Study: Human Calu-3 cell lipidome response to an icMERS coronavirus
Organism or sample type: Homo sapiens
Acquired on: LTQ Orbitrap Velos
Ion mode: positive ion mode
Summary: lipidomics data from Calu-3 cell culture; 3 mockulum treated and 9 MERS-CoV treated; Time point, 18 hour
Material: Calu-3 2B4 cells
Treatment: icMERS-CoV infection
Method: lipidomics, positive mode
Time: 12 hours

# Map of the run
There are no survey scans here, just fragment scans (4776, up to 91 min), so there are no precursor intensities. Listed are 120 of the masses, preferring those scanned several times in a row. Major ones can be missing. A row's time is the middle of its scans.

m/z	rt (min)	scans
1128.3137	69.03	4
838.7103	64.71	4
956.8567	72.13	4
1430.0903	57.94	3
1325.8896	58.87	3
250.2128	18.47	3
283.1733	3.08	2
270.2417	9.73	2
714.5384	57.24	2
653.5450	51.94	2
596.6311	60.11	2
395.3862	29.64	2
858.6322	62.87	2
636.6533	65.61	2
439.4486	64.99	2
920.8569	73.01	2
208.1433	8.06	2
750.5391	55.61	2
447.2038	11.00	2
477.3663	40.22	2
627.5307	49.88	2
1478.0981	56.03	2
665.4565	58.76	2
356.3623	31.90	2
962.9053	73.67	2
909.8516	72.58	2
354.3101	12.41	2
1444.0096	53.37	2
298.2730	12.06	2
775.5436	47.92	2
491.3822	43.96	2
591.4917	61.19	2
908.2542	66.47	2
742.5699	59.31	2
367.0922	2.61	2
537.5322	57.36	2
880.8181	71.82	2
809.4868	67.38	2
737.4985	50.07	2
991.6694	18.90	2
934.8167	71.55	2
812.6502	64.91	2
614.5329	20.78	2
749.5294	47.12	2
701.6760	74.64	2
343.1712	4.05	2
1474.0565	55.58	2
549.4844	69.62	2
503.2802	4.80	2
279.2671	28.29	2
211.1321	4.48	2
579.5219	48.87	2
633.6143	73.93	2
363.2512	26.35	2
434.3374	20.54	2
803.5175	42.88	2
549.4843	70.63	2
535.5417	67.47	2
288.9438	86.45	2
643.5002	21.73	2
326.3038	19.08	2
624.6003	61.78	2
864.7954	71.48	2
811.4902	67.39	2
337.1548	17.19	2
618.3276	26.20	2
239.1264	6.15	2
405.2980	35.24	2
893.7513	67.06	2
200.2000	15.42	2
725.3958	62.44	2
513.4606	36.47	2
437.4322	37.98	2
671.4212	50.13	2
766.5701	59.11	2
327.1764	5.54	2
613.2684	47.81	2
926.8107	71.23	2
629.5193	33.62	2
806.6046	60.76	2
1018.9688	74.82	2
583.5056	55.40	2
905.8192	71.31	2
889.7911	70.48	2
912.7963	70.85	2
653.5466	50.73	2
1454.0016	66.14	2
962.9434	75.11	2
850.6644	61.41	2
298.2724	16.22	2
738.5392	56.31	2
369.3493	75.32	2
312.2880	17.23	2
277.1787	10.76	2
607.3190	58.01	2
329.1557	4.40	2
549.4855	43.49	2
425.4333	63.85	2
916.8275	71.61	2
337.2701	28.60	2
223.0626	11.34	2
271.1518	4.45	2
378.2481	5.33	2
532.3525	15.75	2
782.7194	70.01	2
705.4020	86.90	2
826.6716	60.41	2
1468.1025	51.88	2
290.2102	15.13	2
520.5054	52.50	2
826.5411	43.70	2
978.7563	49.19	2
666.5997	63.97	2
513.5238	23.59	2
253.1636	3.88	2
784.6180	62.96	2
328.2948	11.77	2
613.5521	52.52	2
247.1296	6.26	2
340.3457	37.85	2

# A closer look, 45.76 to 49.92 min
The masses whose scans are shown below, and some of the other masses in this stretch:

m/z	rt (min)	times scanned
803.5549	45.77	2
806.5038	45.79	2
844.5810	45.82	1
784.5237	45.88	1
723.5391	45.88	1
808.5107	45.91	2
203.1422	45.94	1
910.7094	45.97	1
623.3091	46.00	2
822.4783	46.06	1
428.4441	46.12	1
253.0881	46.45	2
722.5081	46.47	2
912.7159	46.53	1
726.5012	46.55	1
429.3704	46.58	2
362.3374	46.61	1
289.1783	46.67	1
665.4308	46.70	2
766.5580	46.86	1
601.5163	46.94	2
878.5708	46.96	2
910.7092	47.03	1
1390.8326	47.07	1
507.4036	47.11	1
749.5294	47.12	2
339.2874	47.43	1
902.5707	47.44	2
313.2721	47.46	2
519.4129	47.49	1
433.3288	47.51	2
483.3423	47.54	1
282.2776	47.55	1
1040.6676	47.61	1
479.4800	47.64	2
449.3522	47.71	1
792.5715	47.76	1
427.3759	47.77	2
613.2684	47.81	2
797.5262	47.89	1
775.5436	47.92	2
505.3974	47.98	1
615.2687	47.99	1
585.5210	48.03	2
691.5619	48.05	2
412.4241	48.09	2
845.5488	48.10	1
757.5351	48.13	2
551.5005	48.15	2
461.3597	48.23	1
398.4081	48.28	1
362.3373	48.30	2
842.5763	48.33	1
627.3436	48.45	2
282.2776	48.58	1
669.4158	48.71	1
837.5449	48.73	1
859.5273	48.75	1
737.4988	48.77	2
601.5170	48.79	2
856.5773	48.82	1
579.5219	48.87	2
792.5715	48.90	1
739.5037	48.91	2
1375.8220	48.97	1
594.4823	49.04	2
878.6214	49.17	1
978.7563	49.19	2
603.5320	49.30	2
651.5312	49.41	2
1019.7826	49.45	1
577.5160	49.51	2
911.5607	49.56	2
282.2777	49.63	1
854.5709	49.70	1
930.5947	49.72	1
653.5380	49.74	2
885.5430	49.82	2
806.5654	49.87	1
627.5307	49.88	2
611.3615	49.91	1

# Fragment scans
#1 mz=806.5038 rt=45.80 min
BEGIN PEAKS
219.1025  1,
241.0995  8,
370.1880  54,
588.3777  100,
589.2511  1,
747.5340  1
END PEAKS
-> Likely formula C48H69N3O6 ([M+Na]+, ion C48H69N3NaO6+). Estimated probability 0.75. Class: Benzene and substituted derivatives. A better scan would help confirm this.
Assigned peaks:
370.1880 C22H25N3NaO+

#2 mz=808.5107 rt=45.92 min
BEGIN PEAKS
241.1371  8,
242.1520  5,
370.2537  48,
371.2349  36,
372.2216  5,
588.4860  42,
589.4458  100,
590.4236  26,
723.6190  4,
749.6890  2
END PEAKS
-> Tentative composition C48H69N3NaO6+. What was isolated is the M+2 isotope of that ion. Estimated probability 0.64.

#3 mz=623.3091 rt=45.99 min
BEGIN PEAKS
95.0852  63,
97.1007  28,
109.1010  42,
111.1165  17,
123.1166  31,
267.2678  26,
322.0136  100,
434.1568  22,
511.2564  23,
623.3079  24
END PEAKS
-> Low-mass fragments fit 123.1166 C9H15+, 111.1165 C8H15+, 109.1010 C8H13+, 97.1007 C7H13+, 95.0852 C7H11+.

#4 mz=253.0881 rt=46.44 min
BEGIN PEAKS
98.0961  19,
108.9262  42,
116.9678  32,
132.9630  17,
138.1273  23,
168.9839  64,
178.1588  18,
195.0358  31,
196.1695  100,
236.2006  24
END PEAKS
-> No annotation.

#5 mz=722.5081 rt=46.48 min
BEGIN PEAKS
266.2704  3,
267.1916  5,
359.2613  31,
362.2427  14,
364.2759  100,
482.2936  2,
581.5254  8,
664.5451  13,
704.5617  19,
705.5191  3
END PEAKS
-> Ion formula C41H73NO7P+; adduct and structure open. Estimated probability 0.98. Class: Glycerophospholipids. A better scan would help confirm this.
Assigned peaks:
359.2613 C26H33N+•

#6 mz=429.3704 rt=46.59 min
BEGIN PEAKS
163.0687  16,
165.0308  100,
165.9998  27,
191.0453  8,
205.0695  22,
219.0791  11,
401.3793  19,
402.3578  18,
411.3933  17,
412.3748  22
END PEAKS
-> Ion formula C29H49O2+; adduct and structure open. A better scan would help confirm this. Much of the strong signal is not assigned to this ion.

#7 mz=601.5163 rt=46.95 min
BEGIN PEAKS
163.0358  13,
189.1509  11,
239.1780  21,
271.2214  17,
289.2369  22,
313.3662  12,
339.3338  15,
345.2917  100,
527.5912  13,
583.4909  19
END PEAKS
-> Tentative composition C39H69O4+. Much of the strong signal is not assigned to this ion.

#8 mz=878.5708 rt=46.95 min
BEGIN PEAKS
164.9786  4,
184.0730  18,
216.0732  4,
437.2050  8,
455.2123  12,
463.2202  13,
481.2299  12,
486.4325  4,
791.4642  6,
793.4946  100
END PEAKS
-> Tentative composition C45H85NO13P+. This ion alone may not settle the call.

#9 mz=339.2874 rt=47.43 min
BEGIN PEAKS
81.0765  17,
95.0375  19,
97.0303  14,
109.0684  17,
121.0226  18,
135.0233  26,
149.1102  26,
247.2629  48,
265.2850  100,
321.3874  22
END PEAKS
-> Tentative composition C21H39O3+. A better scan would help confirm this. Much of the strong signal is not assigned to this ion.

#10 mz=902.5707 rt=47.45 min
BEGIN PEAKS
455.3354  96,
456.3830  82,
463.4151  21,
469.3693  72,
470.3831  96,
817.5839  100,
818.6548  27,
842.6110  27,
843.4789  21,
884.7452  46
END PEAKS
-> Tentative composition C47H85NO13P+. A better scan would help confirm this. Estimated probability 0.72.
Assigned peaks:
817.5839 C44H84NO10P+•
470.3831 C27H52NO5+
463.4151 C30H55O3+
456.3830 C30H50NO2+
455.3354 C26H47O6+

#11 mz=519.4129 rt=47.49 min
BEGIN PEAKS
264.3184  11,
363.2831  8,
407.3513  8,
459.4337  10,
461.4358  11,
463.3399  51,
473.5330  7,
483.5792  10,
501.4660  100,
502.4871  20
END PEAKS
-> Tentative composition C31H55N2O4+. A better scan would help confirm this. Much of the strong signal is not assigned to this ion.

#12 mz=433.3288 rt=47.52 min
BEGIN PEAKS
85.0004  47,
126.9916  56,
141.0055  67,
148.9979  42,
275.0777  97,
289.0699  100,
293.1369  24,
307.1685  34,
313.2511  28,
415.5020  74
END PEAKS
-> Tentative composition C27H45O4+. Much of the strong signal is not assigned to this ion.

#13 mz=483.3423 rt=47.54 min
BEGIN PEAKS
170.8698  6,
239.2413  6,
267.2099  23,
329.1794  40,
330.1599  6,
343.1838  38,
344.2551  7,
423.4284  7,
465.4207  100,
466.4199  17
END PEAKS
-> Ion formula C29H48NaO4+; adduct and structure open. A better scan would help confirm this.

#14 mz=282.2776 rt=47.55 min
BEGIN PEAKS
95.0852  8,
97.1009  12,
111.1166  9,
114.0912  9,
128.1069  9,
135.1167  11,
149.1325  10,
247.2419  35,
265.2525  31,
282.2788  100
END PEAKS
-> [M+H]+ of FA 18:1 amide, C18H35NO; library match, given at the level the spectrum supports. Belongs to fatty acid amide.
Assigned peaks:
282.2788 precursor
265.2525 C18H33O+ (loss of NH3)
247.2419 C18H31+ (loss of H2O + NH3)
149.1325 C11H17+
135.1167 C10H15+
128.1069 C7H14NO+
114.0912 C6H12NO+
111.1166 C8H15+
97.1009 C7H13+
95.0852 C7H11+

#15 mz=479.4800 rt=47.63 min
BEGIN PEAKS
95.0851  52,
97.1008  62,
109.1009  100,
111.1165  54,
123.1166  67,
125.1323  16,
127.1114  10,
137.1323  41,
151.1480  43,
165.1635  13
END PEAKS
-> The ion is best explained as C32H63O2+.
Assigned peaks:
165.1635 C12H21+
151.1480 C11H19+
137.1323 C10H17+
127.1114 C8H15O+
125.1323 C9H17+
123.1166 C9H15+
111.1165 C8H15+
109.1009 C8H13+
97.1008 C7H13+
95.0851 C7H11+

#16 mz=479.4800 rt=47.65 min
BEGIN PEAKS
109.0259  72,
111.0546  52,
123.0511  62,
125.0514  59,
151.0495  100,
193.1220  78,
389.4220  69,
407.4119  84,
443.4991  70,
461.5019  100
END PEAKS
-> Low-mass fragments fit 111.0546 C5H7N2O+.

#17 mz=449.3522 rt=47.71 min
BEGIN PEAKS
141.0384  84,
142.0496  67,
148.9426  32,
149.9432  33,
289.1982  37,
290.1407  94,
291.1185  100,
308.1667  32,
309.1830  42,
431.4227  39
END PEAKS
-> Low-mass fragments fit 142.0496 C6H8NO3+.

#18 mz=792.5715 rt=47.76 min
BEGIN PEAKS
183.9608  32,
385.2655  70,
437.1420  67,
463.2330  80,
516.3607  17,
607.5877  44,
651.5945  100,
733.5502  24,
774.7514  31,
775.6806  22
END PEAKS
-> Tentative composition C42H83NO10P+. Estimated probability 0.68. Class: Glycerophospholipids.
Assigned peaks:
651.5945 C41H79O5+
463.2330 C21H38NO8P+•

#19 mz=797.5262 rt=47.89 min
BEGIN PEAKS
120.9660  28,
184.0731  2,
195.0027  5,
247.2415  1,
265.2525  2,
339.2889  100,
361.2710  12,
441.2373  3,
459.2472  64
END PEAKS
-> Tentative composition C42H79NaO10P+.
Assigned peaks:
459.2472 C21H41NaO7P+
361.2710 C21H38NaO3+
339.2889 C21H39O3+
195.0027 C3H9NaO6P+

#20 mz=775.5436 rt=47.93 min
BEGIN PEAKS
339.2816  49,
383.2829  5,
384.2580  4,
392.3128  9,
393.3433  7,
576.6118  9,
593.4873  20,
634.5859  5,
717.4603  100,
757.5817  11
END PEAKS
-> Tentative composition C42H80O10P+. A better scan would help confirm this. Much of the strong signal is not assigned to this ion.

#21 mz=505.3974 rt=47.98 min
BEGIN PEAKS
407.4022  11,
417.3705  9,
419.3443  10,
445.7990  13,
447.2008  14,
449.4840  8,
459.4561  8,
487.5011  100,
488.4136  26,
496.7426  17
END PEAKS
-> Tentative composition C30H53N2O4+. A better scan would help confirm this.

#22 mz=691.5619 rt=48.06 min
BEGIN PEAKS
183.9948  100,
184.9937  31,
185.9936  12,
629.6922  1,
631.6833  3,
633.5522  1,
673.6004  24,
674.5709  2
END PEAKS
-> Reads as inorganic or metal-containing ion. A better scan would help confirm this. Estimated probability 0.74.

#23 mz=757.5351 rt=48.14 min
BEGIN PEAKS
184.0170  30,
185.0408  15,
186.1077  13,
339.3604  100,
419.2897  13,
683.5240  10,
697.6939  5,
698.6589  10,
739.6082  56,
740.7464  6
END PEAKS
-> Tentative composition C42H78O9P+. A better scan would help confirm this.

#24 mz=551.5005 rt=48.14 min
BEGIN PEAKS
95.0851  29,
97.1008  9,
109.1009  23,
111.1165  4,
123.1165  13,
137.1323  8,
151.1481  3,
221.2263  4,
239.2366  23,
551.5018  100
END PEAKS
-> Ion formula C35H67O4+; adduct and structure open. Estimated probability 1.00. Class: Glycerolipids.
Assigned peaks:
551.5018 precursor
239.2366 C16H31O+
221.2263 C16H29+
151.1481 C11H19+
137.1323 C10H17+
123.1165 C9H15+
111.1165 C8H15+
109.1009 C8H13+
97.1008 C7H13+
95.0851 C7H11+

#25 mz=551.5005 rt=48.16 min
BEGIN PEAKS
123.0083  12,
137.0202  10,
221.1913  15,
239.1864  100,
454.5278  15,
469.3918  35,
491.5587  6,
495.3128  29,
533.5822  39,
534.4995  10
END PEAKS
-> Ion formula C35H67O4+; adduct and structure open. A better scan would help confirm this. Much of the strong signal is not assigned to this ion.

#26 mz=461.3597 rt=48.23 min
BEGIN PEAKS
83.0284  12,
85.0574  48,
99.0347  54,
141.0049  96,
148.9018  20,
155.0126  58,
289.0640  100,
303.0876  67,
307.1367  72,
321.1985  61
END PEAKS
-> Ion formula C29H49O4+; adduct and structure open. A better scan would help confirm this. Much of the strong signal is not assigned to this ion.

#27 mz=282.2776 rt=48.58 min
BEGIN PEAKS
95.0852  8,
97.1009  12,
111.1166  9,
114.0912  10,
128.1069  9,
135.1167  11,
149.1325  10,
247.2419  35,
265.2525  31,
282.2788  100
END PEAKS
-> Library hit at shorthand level: FA 18:1 amide | C18H35NO | [M+H]+. The chain is known only by its carbons and double bonds. Class: fatty acid amide.
Assigned peaks:
282.2788 precursor
265.2525 C18H33O+ (loss of NH3)
247.2419 C18H31+ (loss of H2O + NH3)
149.1325 C11H17+
135.1167 C10H15+
128.1069 C7H14NO+
114.0912 C6H12NO+
111.1166 C8H15+
97.1009 C7H13+
95.0852 C7H11+

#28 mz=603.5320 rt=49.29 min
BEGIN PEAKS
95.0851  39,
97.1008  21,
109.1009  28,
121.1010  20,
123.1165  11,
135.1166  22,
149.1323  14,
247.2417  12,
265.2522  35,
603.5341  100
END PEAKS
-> Likely formula C39H72O5 ([M+H-H2O]+, ion C39H71O4+). Estimated probability 0.96. Class: Glycerolipids.
Assigned peaks:
603.5341 precursor
265.2522 C18H33O+
247.2417 C18H31+
149.1323 C11H17+
135.1166 C10H15+
123.1165 C9H15+
121.1010 C9H13+
109.1009 C8H13+
97.1008 C7H13+
95.0851 C7H11+

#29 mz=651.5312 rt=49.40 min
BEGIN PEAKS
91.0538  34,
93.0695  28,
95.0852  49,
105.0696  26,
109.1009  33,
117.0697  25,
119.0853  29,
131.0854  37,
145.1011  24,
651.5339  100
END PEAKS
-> Likely formula C43H72O5 ([M+H-H2O]+, ion C43H71O4+). Estimated probability 0.95. Class: Glycerolipids.
Assigned peaks:
651.5339 precursor
145.1011 C11H13+
131.0854 C10H11+
119.0853 C9H11+
117.0697 C9H9+
109.1009 C8H13+
105.0696 C8H9+
95.0852 C7H11+
93.0695 C7H9+
91.0538 C7H7+

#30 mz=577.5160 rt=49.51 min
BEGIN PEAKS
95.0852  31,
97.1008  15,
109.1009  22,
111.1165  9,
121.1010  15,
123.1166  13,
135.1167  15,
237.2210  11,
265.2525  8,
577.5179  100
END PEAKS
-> Ion formula C37H69O4+; adduct and structure open. Estimated probability 1.00. Class: Glycerolipids.
Assigned peaks:
577.5179 precursor
265.2525 C18H33O+
237.2210 C16H29O+
135.1167 C10H15+
123.1166 C9H15+
121.1010 C9H13+
111.1165 C8H15+
109.1009 C8H13+
97.1008 C7H13+
95.0852 C7H11+

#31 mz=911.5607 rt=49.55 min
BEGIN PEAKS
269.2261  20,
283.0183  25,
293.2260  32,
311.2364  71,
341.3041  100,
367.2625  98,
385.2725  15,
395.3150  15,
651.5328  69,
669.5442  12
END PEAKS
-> Likely formula C49H83O13P ([M+H]+, ion C49H84O13P+). Estimated probability 0.94.
Assigned peaks:
395.3150 C24H43O4+
367.2625 C25H35O2+
341.3041 C21H41O3+
311.2364 C22H31O+
293.2260 C22H29+
269.2261 C20H29+

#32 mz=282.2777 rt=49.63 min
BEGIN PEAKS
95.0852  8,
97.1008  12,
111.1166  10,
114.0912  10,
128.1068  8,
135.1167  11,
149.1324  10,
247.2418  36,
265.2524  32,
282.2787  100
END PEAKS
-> FA 18:1 amide, C18H35NO, [M+H]+ (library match).
Assigned peaks:
282.2787 precursor
265.2524 C18H33O+ (loss of NH3)
247.2418 C18H31+ (loss of H2O + NH3)
149.1324 C11H17+
135.1167 C10H15+
128.1068 C7H14NO+
114.0912 C6H12NO+
111.1166 C8H15+
97.1008 C7H13+
95.0852 C7H11+

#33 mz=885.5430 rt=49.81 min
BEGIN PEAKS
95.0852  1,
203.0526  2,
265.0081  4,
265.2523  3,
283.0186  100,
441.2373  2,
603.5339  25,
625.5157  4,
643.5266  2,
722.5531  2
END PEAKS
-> Likely formula C45H83O13P ([M+Na]+, ion C45H83NaO13P+). Estimated probability 0.94. Class: Glycerophospholipids.
Assigned peaks:
283.0186 C6H13NaO9P+

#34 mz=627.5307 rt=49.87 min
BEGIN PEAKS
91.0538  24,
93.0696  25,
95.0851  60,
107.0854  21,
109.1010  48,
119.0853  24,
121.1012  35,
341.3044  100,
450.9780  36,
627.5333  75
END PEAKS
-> Likely formula C41H72O5 ([M+H-H2O]+, ion C41H71O4+). Estimated probability 0.92. Class: Glycerolipids.
Assigned peaks:
627.5333 precursor
341.3044 C21H41O3+
121.1012 C9H13+
119.0853 C9H11+
109.1010 C8H13+
107.0854 C8H11+
95.0851 C7H11+
93.0696 C7H9+
91.0538 C7H7+

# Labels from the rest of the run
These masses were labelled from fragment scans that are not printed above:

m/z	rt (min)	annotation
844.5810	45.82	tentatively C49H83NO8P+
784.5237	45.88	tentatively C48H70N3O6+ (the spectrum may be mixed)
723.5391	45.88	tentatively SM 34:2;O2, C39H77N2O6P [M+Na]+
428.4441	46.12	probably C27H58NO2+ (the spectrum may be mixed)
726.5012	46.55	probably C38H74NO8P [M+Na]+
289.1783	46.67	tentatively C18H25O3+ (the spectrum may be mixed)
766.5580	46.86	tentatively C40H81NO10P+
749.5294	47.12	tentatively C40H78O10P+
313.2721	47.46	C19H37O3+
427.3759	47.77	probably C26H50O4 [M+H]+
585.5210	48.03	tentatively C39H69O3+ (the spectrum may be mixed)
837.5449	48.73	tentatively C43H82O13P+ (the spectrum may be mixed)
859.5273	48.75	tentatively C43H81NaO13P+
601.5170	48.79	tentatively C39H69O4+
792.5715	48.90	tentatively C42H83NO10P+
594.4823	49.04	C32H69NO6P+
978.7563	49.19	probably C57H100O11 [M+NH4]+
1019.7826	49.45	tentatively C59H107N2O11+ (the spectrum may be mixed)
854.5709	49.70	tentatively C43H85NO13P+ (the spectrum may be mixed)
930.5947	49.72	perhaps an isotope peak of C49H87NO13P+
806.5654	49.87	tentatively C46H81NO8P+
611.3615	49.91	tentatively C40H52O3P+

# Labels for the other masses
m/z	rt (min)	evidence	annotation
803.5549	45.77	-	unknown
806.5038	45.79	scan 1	probably C48H69N3O6 [M+Na]+
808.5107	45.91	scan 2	perhaps an isotope peak of C48H69N3NaO6+
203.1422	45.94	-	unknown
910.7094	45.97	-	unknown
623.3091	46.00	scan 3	unknown
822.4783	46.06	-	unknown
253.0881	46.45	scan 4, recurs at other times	unknown (perhaps background, or a peak's tail)
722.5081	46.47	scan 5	probably C41H73NO7P+
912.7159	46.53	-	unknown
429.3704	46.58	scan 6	probably C29H49O2+ (the spectrum may be mixed)
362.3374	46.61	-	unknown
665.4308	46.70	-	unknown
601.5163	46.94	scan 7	tentatively C39H69O4+ (the spectrum may be mixed)
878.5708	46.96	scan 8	tentatively C45H85NO13P+
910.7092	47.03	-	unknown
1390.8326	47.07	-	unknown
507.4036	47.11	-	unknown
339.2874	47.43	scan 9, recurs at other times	tentatively C21H39O3+ (the spectrum may be mixed) (perhaps background, or a peak's tail)
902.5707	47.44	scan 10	tentatively C47H85NO13P+
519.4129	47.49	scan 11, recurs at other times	tentatively C31H55N2O4+ (the spectrum may be mixed) (perhaps background, or a peak's tail)
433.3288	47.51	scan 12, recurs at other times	tentatively C27H45O4+ (the spectrum may be mixed) (perhaps background, or a peak's tail)
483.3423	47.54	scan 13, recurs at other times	probably C29H48NaO4+ (perhaps background, or a peak's tail)
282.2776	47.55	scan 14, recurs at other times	putatively FA 18:1 amide, C18H35NO [M+H]+, usually a lab contaminant (perhaps background, or a peak's tail)
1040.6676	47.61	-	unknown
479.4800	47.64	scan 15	C32H63O2+
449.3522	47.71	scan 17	unknown
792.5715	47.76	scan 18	tentatively C42H83NO10P+
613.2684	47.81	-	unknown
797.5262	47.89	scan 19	tentatively C42H79NaO10P+
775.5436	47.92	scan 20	tentatively C42H80O10P+ (the spectrum may be mixed)
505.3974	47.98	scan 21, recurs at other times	tentatively C30H53N2O4+ (perhaps background, or a peak's tail)
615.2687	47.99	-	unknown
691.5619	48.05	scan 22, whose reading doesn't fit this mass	unknown
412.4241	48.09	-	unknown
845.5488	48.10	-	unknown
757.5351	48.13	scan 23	tentatively C42H78O9P+
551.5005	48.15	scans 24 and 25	C35H67O4+
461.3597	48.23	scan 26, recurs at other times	probably C29H49O4+ (the spectrum may be mixed) (perhaps background, or a peak's tail)
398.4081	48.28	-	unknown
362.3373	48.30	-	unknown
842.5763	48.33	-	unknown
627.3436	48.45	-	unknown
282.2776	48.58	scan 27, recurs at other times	putatively FA 18:1 amide, C18H35NO [M+H]+, usually a lab contaminant (perhaps background, or a peak's tail)
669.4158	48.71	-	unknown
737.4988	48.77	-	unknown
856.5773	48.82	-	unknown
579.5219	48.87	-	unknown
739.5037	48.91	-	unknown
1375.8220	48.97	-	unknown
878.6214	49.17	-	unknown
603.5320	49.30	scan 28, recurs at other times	probably C39H72O5 [M+H-H2O]+ (perhaps background, or a peak's tail)
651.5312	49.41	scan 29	probably C43H72O5 [M+H-H2O]+
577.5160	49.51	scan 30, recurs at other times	C37H69O4+ (perhaps background, or a peak's tail)
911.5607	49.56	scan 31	probably C49H83O13P [M+H]+
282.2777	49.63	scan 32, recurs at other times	putatively FA 18:1 amide, C18H35NO [M+H]+, usually a lab contaminant (perhaps background, or a peak's tail)
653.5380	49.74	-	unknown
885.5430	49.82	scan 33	probably C45H83O13P [M+Na]+
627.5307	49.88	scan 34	probably C41H72O5 [M+H-H2O]+